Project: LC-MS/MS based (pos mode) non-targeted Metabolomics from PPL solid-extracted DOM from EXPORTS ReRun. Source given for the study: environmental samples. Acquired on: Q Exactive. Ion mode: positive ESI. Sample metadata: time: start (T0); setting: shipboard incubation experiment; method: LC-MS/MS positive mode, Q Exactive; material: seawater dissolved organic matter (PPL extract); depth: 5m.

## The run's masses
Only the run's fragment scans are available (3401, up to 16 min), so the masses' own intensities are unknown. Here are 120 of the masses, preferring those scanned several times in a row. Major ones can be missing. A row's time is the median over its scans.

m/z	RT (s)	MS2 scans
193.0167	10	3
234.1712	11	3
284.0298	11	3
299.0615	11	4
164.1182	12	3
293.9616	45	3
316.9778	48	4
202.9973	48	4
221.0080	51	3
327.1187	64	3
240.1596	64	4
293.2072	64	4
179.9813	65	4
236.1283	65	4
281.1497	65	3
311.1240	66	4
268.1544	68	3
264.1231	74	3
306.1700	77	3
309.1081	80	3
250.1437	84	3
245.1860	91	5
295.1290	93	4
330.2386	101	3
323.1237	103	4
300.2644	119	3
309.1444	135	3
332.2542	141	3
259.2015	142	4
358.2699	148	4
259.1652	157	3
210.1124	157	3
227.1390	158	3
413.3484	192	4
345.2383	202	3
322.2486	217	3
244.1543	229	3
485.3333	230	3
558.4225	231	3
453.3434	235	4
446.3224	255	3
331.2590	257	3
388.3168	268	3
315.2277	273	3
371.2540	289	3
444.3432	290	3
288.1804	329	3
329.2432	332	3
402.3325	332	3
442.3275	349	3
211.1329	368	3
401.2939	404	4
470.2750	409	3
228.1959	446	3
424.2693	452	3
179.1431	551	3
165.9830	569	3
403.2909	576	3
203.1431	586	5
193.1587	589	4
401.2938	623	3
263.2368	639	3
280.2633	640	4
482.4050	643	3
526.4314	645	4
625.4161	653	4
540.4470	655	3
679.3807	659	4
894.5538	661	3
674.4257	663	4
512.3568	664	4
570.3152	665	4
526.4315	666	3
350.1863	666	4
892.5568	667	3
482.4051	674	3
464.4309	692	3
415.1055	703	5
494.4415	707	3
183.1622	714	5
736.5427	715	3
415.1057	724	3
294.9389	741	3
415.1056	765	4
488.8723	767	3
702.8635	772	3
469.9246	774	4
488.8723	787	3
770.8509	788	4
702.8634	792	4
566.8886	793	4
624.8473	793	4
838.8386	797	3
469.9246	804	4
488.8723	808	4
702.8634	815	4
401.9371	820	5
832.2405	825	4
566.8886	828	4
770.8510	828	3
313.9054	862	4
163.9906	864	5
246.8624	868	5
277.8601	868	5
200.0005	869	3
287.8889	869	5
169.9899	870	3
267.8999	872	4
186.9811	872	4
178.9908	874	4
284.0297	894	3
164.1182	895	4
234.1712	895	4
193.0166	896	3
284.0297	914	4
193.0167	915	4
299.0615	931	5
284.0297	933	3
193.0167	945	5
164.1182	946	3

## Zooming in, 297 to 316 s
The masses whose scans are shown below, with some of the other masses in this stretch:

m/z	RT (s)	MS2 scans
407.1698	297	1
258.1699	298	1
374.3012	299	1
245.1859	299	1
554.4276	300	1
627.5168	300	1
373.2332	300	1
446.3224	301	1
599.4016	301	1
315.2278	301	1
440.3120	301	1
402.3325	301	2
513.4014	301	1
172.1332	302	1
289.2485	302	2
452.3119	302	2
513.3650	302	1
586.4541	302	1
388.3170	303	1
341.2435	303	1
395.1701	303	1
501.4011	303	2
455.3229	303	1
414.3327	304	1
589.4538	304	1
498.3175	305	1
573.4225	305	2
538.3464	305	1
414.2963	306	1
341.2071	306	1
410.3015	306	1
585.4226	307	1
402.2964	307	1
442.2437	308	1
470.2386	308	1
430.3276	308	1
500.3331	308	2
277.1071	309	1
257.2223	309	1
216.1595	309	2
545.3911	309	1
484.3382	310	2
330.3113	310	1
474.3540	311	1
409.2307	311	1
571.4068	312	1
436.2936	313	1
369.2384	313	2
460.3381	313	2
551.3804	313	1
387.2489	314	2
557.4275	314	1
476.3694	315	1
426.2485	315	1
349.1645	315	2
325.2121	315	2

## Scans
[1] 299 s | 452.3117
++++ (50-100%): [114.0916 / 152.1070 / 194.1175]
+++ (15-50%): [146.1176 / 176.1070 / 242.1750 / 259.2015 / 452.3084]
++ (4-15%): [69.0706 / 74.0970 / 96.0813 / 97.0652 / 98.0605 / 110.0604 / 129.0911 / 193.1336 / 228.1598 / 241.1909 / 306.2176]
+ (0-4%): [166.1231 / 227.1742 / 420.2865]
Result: Likely formula C24H41N3O5 ([M+H]+, ion C24H42N3O5+).
Peak formulas, by exact mass:
69.0706 C5H9+
74.0970 C4H12N+
96.0813 C6H10N+
97.0652 C6H9O+
98.0605 C5H8NO+
110.0604 C6H8NO+
114.0916 C6H12NO+
129.0911 C7H13O2+
146.1176 C7H16NO2+
152.1070 C9H14NO+
176.1070 C11H14NO+
193.1336 C11H17N2O+
194.1175 C11H16NO2+
228.1598 C12H22NO3+
241.1909 C13H25N2O2+
242.1750 C13H24NO3+
259.2015 C13H27N2O3+
306.2176 C17H28N3O2+
452.3084 precursor

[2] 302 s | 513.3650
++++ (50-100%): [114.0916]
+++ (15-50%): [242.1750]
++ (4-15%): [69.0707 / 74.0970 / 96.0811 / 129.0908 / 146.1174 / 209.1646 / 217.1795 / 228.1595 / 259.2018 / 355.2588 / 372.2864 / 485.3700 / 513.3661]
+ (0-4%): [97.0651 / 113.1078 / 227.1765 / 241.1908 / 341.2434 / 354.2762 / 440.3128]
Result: Likely formula C26H48N4O6 ([M+H]+, ion C26H49N4O6+).
Chance of each structure for C26H48N4O6 [M+H]+:
CC(=O)NCCCCCC(=O)NCCCCCC(=O)NCCCCCC(=O)NCCCCCC(=O)O 0.16
COC(=O)CCCCCNC(=O)CCCCCNC(=O)CCCCCNC(=O)CCCCCNC=O (in silico) 0.14
something else 0.70
Peak formulas, by exact mass:
69.0707 C5H9+
74.0970 C4H12N+
96.0811 C6H10N+
114.0916 C6H12NO+
129.0908 C7H13O2+
146.1174 C7H16NO2+
209.1646 C12H21N2O+
217.1795 C12H25O3+
228.1595 C12H22NO3+
242.1750 C13H24NO3+
259.2018 C13H27N2O3+
372.2864 C19H38N3O4+
485.3700 C25H49N4O5+ (CO lost)
513.3661 precursor

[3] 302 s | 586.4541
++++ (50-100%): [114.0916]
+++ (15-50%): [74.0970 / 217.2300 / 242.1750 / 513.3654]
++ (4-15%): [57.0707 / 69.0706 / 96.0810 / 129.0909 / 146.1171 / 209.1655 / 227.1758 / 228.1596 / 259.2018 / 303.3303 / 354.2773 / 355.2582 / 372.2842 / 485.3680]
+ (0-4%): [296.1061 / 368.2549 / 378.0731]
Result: Small ions: 114.0916 C6H12NO+, 96.0810 C6H10N+, 74.0970 C4H12N+.

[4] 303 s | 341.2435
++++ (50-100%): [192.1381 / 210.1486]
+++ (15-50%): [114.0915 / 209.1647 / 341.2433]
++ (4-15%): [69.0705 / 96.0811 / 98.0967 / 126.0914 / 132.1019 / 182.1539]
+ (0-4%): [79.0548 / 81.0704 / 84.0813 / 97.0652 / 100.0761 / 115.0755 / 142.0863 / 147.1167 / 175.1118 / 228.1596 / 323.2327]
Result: Likely formula C18H32N2O4 ([M+H]+, ion C18H33N2O4+).
Peak formulas, by exact mass:
69.0705 C5H9+
96.0811 C6H10N+
98.0967 C6H12N+
114.0915 C6H12NO+
126.0914 C7H12NO+
132.1019 C6H14NO2+
182.1539 C11H20NO+
192.1381 C12H18NO+
209.1647 C12H21N2O+
210.1486 C12H20NO2+
341.2433 precursor

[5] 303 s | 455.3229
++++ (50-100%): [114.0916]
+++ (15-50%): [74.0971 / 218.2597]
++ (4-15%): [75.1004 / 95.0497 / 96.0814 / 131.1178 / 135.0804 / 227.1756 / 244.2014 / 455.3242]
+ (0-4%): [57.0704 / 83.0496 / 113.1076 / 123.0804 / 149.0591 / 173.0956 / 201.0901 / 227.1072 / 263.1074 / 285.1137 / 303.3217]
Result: Best ion formula, uncertain: C23H43N4O5+. Another ion of the same compound would help confirm this.
Peak formulas, by exact mass:
74.0971 C4H12N+
95.0497 C6H7O+
96.0814 C6H10N+
114.0916 C6H12NO+
131.1178 C6H15N2O+
135.0804 C9H11O+
227.1756 C12H23N2O2+
455.3242 precursor

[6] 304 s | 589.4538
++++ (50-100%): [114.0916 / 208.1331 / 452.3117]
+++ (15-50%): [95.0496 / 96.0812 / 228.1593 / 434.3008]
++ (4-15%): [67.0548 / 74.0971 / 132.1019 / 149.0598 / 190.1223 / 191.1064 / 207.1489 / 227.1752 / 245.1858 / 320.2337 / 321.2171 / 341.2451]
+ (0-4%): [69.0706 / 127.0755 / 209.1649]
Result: Small ions: 132.1019 C6H14NO2+, 114.0916 C6H12NO+, 96.0812 C6H10N+, 95.0496 C6H7O+, 67.0548 C5H7+.

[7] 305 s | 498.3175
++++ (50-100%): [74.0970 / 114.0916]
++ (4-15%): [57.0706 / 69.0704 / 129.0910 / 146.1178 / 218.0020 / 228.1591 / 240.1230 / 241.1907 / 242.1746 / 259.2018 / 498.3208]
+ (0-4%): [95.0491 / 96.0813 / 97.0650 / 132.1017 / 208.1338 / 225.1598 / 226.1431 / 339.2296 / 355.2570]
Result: Best ion formula, uncertain: C25H44N3O7+.
Peak formulas, by exact mass:
57.0706 C4H9+
69.0704 C5H9+
74.0970 C4H12N+
114.0916 C6H12NO+
129.0910 C7H13O2+
146.1178 C7H16NO2+
228.1591 C12H22NO3+
240.1230 C12H18NO4+
259.2018 C13H27N2O3+
498.3208 precursor

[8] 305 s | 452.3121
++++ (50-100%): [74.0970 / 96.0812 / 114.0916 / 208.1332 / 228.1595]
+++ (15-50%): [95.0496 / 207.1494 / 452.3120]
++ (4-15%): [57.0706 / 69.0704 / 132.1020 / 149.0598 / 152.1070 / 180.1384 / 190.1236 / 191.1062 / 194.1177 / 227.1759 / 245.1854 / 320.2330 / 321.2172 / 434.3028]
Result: The ion is C24H42N3O5+.
Peak formulas, by exact mass:
57.0706 C4H9+
69.0704 C5H9+
74.0970 C4H12N+
95.0496 C6H7O+
96.0812 C6H10N+
114.0916 C6H12NO+
132.1020 C6H14NO2+
149.0598 C9H9O2+
152.1070 C9H14NO+
180.1384 C11H18NO+
190.1236 C12H16NO+
194.1177 C11H16NO2+
207.1494 C12H19N2O+
208.1332 C12H18NO2+
227.1759 C12H23N2O2+
228.1595 C12H22NO3+
321.2172 C18H29N2O3+
434.3028 C24H40N3O4+ (H2O lost)
452.3120 precursor

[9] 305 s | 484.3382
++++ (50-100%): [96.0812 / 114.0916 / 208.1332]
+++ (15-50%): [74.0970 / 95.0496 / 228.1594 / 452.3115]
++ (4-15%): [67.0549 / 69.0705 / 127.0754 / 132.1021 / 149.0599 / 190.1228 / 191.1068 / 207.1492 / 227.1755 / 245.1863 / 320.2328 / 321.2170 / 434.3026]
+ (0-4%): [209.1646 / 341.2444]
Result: Likely formula C25H45N3O6 ([M+H]+, ion C25H46N3O6+).
Peak formulas, by exact mass:
67.0549 C5H7+
69.0705 C5H9+
74.0970 C4H12N+
95.0496 C6H7O+
96.0812 C6H10N+
114.0916 C6H12NO+
127.0754 C7H11O2+
132.1021 C6H14NO2+
149.0599 C9H9O2+
190.1228 C12H16NO+
191.1068 C12H15O2+
207.1492 C12H19N2O+
208.1332 C12H18NO2+
227.1755 C12H23N2O2+
228.1594 C12H22NO3+
245.1863 C12H25N2O3+
434.3026 C24H40N3O4+

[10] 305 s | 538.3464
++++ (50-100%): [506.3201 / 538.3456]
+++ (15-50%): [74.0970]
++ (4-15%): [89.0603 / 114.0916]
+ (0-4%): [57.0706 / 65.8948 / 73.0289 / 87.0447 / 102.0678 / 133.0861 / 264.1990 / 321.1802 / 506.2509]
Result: Small ions: 89.0603 C4H9O2+, 74.0970 C4H12N+.

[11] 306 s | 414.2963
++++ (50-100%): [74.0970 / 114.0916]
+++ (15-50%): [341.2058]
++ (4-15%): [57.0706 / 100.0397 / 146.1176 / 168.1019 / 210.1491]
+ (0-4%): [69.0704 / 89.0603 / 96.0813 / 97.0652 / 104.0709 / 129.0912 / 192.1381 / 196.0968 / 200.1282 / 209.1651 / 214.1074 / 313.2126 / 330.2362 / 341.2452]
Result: Likely formula C21H39N3O5 ([M+H]+, ion C21H40N3O5+).
Peak formulas, by exact mass:
57.0706 C4H9+
74.0970 C4H12N+
100.0397 C4H6NO2+
114.0916 C6H12NO+
146.1176 C7H16NO2+
168.1019 C9H14NO2+
210.1491 C12H20NO2+

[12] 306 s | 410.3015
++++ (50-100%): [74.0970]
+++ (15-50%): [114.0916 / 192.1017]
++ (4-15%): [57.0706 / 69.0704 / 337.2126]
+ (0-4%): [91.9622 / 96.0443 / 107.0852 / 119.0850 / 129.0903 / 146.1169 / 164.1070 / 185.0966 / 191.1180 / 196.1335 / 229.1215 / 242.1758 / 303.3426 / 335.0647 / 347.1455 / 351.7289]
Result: Best ion formula, uncertain: C22H40N3O4+.
Peak formulas, by exact mass:
57.0706 C4H9+
69.0704 C5H9+
74.0970 C4H12N+
114.0916 C6H12NO+
192.1017 C11H14NO2+
337.2126 C18H29N2O4+ (C4H11N lost)

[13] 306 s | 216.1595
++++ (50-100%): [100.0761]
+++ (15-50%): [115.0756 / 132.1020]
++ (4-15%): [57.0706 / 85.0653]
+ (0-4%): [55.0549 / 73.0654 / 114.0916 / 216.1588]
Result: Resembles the [M+H]+ spectrum of Val-C5:0 (CCCCC(=O)NC(C(=O)O)C(C)C, m/z 202.1438); the precursor differs by +CH2. (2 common, 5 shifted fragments) Ion C11H22NO3+, neutral C11H21NO3. Probably one more CH2 (methylated form or homolog); the site is not known.
Peak formulas, by exact mass:
57.0706 C4H9+
73.0654 C4H9O+
85.0653 C5H9O+
100.0761 C5H10NO+
114.0916 C6H12NO+
115.0756 C6H11O2+
132.1020 C6H14NO2+ (C5H8O lost)
216.1588 precursor

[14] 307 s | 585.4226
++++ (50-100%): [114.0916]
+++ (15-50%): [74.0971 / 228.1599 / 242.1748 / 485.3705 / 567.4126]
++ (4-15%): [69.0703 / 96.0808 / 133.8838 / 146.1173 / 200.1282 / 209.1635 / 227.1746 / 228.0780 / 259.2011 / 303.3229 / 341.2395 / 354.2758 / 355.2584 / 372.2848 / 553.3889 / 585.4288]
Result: Tentatively COC(=O)CCCCCNC(=O)CCCCCNC(=O)CCCCCNC(=O)CCCCCNC(=O)OC(C)(C)C or a related isomer (C30H56N4O7, [M+H]+).
Chance of each structure for C30H56N4O7 [M+H]+:
COC(=O)CCCCCNC(=O)CCCCCNC(=O)CCCCCNC(=O)CCCCCNC(=O)OC(C)(C)C 0.27
something else 0.73
Peak formulas, by exact mass:
69.0703 C5H9+
74.0971 C4H12N+
96.0808 C6H10N+
114.0916 C6H12NO+
146.1173 C7H16NO2+
200.1282 C10H18NO3+
228.0780 C12H10N3O2+
228.1599 C12H22NO3+
341.2395 C13H33N4O6+
354.2758 C19H36N3O3+
485.3705 C25H49N4O5+
567.4126 C30H55N4O6+ (H2O lost)
585.4288 precursor

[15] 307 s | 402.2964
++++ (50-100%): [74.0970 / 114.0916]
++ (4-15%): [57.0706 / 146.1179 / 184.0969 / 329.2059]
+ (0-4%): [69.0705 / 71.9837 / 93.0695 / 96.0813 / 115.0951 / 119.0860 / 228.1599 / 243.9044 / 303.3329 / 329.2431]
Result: Small ions: 146.1179 C7H16NO2+, 114.0916 C6H12NO+, 74.0970 C4H12N+. Candidate ion formulas, none certain: C20H40N3O5+, score 0.34.

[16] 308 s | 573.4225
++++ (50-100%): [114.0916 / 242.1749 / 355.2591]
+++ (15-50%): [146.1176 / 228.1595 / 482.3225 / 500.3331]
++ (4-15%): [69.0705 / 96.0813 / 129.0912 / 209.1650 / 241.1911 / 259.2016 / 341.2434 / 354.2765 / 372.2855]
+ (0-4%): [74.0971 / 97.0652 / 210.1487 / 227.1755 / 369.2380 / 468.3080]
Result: Likely formula C29H53N3O7 ([M+NH4]+, ion C29H57N4O7+).
Chance of each structure for C29H53N3O7 [M+NH4]+:
COC(=O)CCCCCNC(=O)CCCCCNC(=O)CCCCCNC(=O)CCCCC(=O)OC(C)(C)C (in silico) 0.14
something else 0.86
Peak formulas, by exact mass:
69.0705 C5H9+
96.0813 C6H10N+
114.0916 C6H12NO+
129.0912 C7H13O2+
146.1176 C7H16NO2+
209.1650 C12H21N2O+
228.1595 C12H22NO3+
241.1911 C13H25N2O2+
242.1749 C13H24NO3+
259.2016 C13H27N2O3+
341.2434 C18H33N2O4+
354.2765 C19H36N3O3+
355.2591 C19H35N2O4+
372.2855 C19H38N3O4+
500.3331 C25H46N3O7+ (C4H11N lost)

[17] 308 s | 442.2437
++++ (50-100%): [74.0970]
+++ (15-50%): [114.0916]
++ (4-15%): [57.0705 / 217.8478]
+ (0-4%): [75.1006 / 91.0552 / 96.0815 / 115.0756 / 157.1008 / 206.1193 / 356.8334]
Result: Small ions: 114.0916 C6H12NO+, 74.0970 C4H12N+, 57.0705 C4H9+. Candidate ion formulas, none certain: C22H36NO8+, score 0.74.

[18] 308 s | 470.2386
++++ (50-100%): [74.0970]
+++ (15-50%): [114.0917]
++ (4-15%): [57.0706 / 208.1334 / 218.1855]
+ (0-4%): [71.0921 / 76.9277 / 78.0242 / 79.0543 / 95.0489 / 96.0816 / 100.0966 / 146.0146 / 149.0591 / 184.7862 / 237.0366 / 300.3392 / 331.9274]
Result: Candidate ion formulas, none certain: C23H36NO9+, score 0.50. If C23H36NO9+: assigned ions: 208.1334 C12H18NO2+, 57.0706 C4H9+.

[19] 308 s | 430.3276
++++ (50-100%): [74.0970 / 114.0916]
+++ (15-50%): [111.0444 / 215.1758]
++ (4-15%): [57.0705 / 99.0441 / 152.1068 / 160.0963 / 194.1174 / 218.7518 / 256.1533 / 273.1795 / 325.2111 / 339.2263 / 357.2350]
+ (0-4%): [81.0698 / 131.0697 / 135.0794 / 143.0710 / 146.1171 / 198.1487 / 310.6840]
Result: Best ion formula, uncertain: C22H44N3O5+. Another ion of the same compound would help confirm this.
Peak formulas, by exact mass:
57.0705 C4H9+
74.0970 C4H12N+
99.0441 C5H7O2+
111.0444 C6H7O2+
114.0916 C6H12NO+
152.1068 C9H14NO+
160.0963 C7H14NO3+
194.1174 C11H16NO2+
215.1758 C11H23N2O2+

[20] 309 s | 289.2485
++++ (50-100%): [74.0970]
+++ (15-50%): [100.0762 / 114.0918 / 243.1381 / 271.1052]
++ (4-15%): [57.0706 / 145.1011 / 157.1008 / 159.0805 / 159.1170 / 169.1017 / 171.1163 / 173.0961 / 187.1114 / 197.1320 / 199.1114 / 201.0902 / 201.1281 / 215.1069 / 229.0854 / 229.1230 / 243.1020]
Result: Best ion formula, uncertain: C15H33N2O3+.
Peak formulas, by exact mass:
57.0706 C4H9+
74.0970 C4H12N+
100.0762 C5H10NO+
114.0918 C6H12NO+
145.1011 C11H13+
157.1008 C12H13+

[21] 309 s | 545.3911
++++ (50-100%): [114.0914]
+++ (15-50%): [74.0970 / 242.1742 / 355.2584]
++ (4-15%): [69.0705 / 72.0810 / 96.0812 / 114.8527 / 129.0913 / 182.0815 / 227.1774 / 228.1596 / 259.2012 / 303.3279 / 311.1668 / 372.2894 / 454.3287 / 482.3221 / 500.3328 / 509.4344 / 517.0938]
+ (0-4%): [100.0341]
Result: Small ions: 129.0913 C7H13O2+, 114.0914 C6H12NO+, 96.0812 C6H10N+, 74.0970 C4H12N+.

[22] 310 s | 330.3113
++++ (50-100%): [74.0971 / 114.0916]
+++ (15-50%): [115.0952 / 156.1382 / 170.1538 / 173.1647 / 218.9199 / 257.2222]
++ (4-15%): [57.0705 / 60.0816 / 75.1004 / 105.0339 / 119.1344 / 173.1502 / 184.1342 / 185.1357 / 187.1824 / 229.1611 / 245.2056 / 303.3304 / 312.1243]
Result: Best ion formula, uncertain: C18H40N3O2+.
Peak formulas, by exact mass:
57.0705 C4H9+
60.0816 C3H10N+
74.0971 C4H12N+
105.0339 C7H5O+
114.0916 C6H12NO+
156.1382 C9H18NO+
170.1538 C10H20NO+
173.1647 C9H21N2O+
257.2222 C14H29N2O2+ (C4H11N lost)

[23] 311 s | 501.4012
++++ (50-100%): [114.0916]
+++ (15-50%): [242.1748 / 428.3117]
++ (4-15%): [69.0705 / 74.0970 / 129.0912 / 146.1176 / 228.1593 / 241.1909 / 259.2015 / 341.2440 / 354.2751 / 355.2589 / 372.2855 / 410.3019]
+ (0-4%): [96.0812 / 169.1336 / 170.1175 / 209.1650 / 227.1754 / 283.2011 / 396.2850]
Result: Small ions: 146.1176 C7H16NO2+, 129.0912 C7H13O2+, 114.0916 C6H12NO+. Candidate ion formulas, none certain: C26H53N4O5+, score 0.41.

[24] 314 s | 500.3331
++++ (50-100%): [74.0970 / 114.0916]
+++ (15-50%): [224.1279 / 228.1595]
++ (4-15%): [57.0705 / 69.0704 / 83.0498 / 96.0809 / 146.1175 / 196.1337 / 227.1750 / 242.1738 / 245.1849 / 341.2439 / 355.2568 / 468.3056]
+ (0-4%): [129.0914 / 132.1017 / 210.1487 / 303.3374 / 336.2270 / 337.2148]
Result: Likely formula C25H45N3O7 ([M+H]+, ion C25H46N3O7+). Class: Fatty Acyls.
Peak formulas, by exact mass:
57.0705 C4H9+
69.0704 C5H9+
74.0970 C4H12N+
83.0498 C5H7O+
96.0809 C6H10N+
114.0916 C6H12NO+
146.1175 C7H16NO2+
196.1337 C11H18NO2+
224.1279 C12H18NO3+
228.1595 C12H22NO3+
341.2439 C18H33N2O4+

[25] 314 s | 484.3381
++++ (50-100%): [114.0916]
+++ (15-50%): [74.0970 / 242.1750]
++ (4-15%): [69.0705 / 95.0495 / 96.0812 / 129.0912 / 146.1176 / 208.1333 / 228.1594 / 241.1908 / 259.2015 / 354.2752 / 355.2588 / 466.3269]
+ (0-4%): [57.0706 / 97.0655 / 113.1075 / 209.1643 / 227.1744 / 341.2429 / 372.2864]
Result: Likely formula C25H45N3O6 ([M+H]+, ion C25H46N3O6+). Class: Fatty Acyls.
Peak formulas, by exact mass:
69.0705 C5H9+
74.0970 C4H12N+
95.0495 C6H7O+
96.0812 C6H10N+
114.0916 C6H12NO+
129.0912 C7H13O2+
146.1176 C7H16NO2+
208.1333 C12H18NO2+
228.1594 C12H22NO3+
241.1908 C13H25N2O2+
242.1750 C13H24NO3+
259.2015 C13H27N2O3+
354.2752 C19H36N3O3+

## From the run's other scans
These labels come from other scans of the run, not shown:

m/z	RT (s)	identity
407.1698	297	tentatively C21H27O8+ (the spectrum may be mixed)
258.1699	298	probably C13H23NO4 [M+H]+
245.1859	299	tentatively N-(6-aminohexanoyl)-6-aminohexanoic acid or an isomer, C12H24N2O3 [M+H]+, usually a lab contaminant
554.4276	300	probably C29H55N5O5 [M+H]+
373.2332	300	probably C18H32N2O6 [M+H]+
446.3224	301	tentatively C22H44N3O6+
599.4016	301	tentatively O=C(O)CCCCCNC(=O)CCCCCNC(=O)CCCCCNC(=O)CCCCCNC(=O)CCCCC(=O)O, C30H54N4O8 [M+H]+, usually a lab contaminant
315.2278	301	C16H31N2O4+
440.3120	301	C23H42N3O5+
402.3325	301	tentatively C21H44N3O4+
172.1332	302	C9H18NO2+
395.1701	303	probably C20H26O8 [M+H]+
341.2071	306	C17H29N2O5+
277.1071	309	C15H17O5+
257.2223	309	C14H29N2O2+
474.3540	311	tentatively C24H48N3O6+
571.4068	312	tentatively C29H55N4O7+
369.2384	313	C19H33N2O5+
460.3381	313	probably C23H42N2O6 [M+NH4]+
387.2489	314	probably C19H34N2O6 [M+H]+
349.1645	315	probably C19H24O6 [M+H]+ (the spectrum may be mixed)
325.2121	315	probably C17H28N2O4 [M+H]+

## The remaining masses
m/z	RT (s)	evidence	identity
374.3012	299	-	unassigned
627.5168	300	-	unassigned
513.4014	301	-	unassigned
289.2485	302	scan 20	tentatively C15H33N2O3+
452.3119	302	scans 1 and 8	probably C24H41N3O5 [M+H]+
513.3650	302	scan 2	probably C26H48N4O6 [M+H]+
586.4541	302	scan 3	unassigned
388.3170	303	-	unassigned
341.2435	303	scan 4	probably C18H32N2O4 [M+H]+
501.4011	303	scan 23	unassigned
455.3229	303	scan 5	tentatively C23H43N4O5+
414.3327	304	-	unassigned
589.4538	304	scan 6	unassigned
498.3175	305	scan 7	tentatively C25H44N3O7+
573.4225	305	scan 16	probably C29H53N3O7 [M+NH4]+
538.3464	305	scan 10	unassigned
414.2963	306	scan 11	probably C21H39N3O5 [M+H]+
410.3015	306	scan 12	tentatively C22H40N3O4+
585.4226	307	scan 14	tentatively COC(=O)CCCCCNC(=O)CCCCCNC(=O)CCCCCNC(=O)CCCCCNC(=O)OC(C)(C)C or an isomer, C30H56N4O7 [M+H]+, usually a lab contaminant
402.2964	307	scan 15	unassigned
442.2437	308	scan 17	unassigned
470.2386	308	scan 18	unassigned
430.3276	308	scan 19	tentatively C22H44N3O5+
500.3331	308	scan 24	probably C25H45N3O7 [M+H]+
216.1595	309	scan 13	probably C11H21NO3 [M+H]+
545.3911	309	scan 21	unassigned
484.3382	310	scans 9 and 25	probably C25H45N3O6 [M+H]+
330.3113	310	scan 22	tentatively C18H40N3O2+
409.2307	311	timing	probably [M+Na]+ of the molecule that gives 387.2489 (C19H34N2O6)
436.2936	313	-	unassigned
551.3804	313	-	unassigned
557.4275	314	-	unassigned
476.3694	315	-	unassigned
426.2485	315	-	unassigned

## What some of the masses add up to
- At 314 s, 2 masses probably come from one molecule, C19H34N2O6: 387.2489 [M+H]+ and 409.2307 [M+Na]+.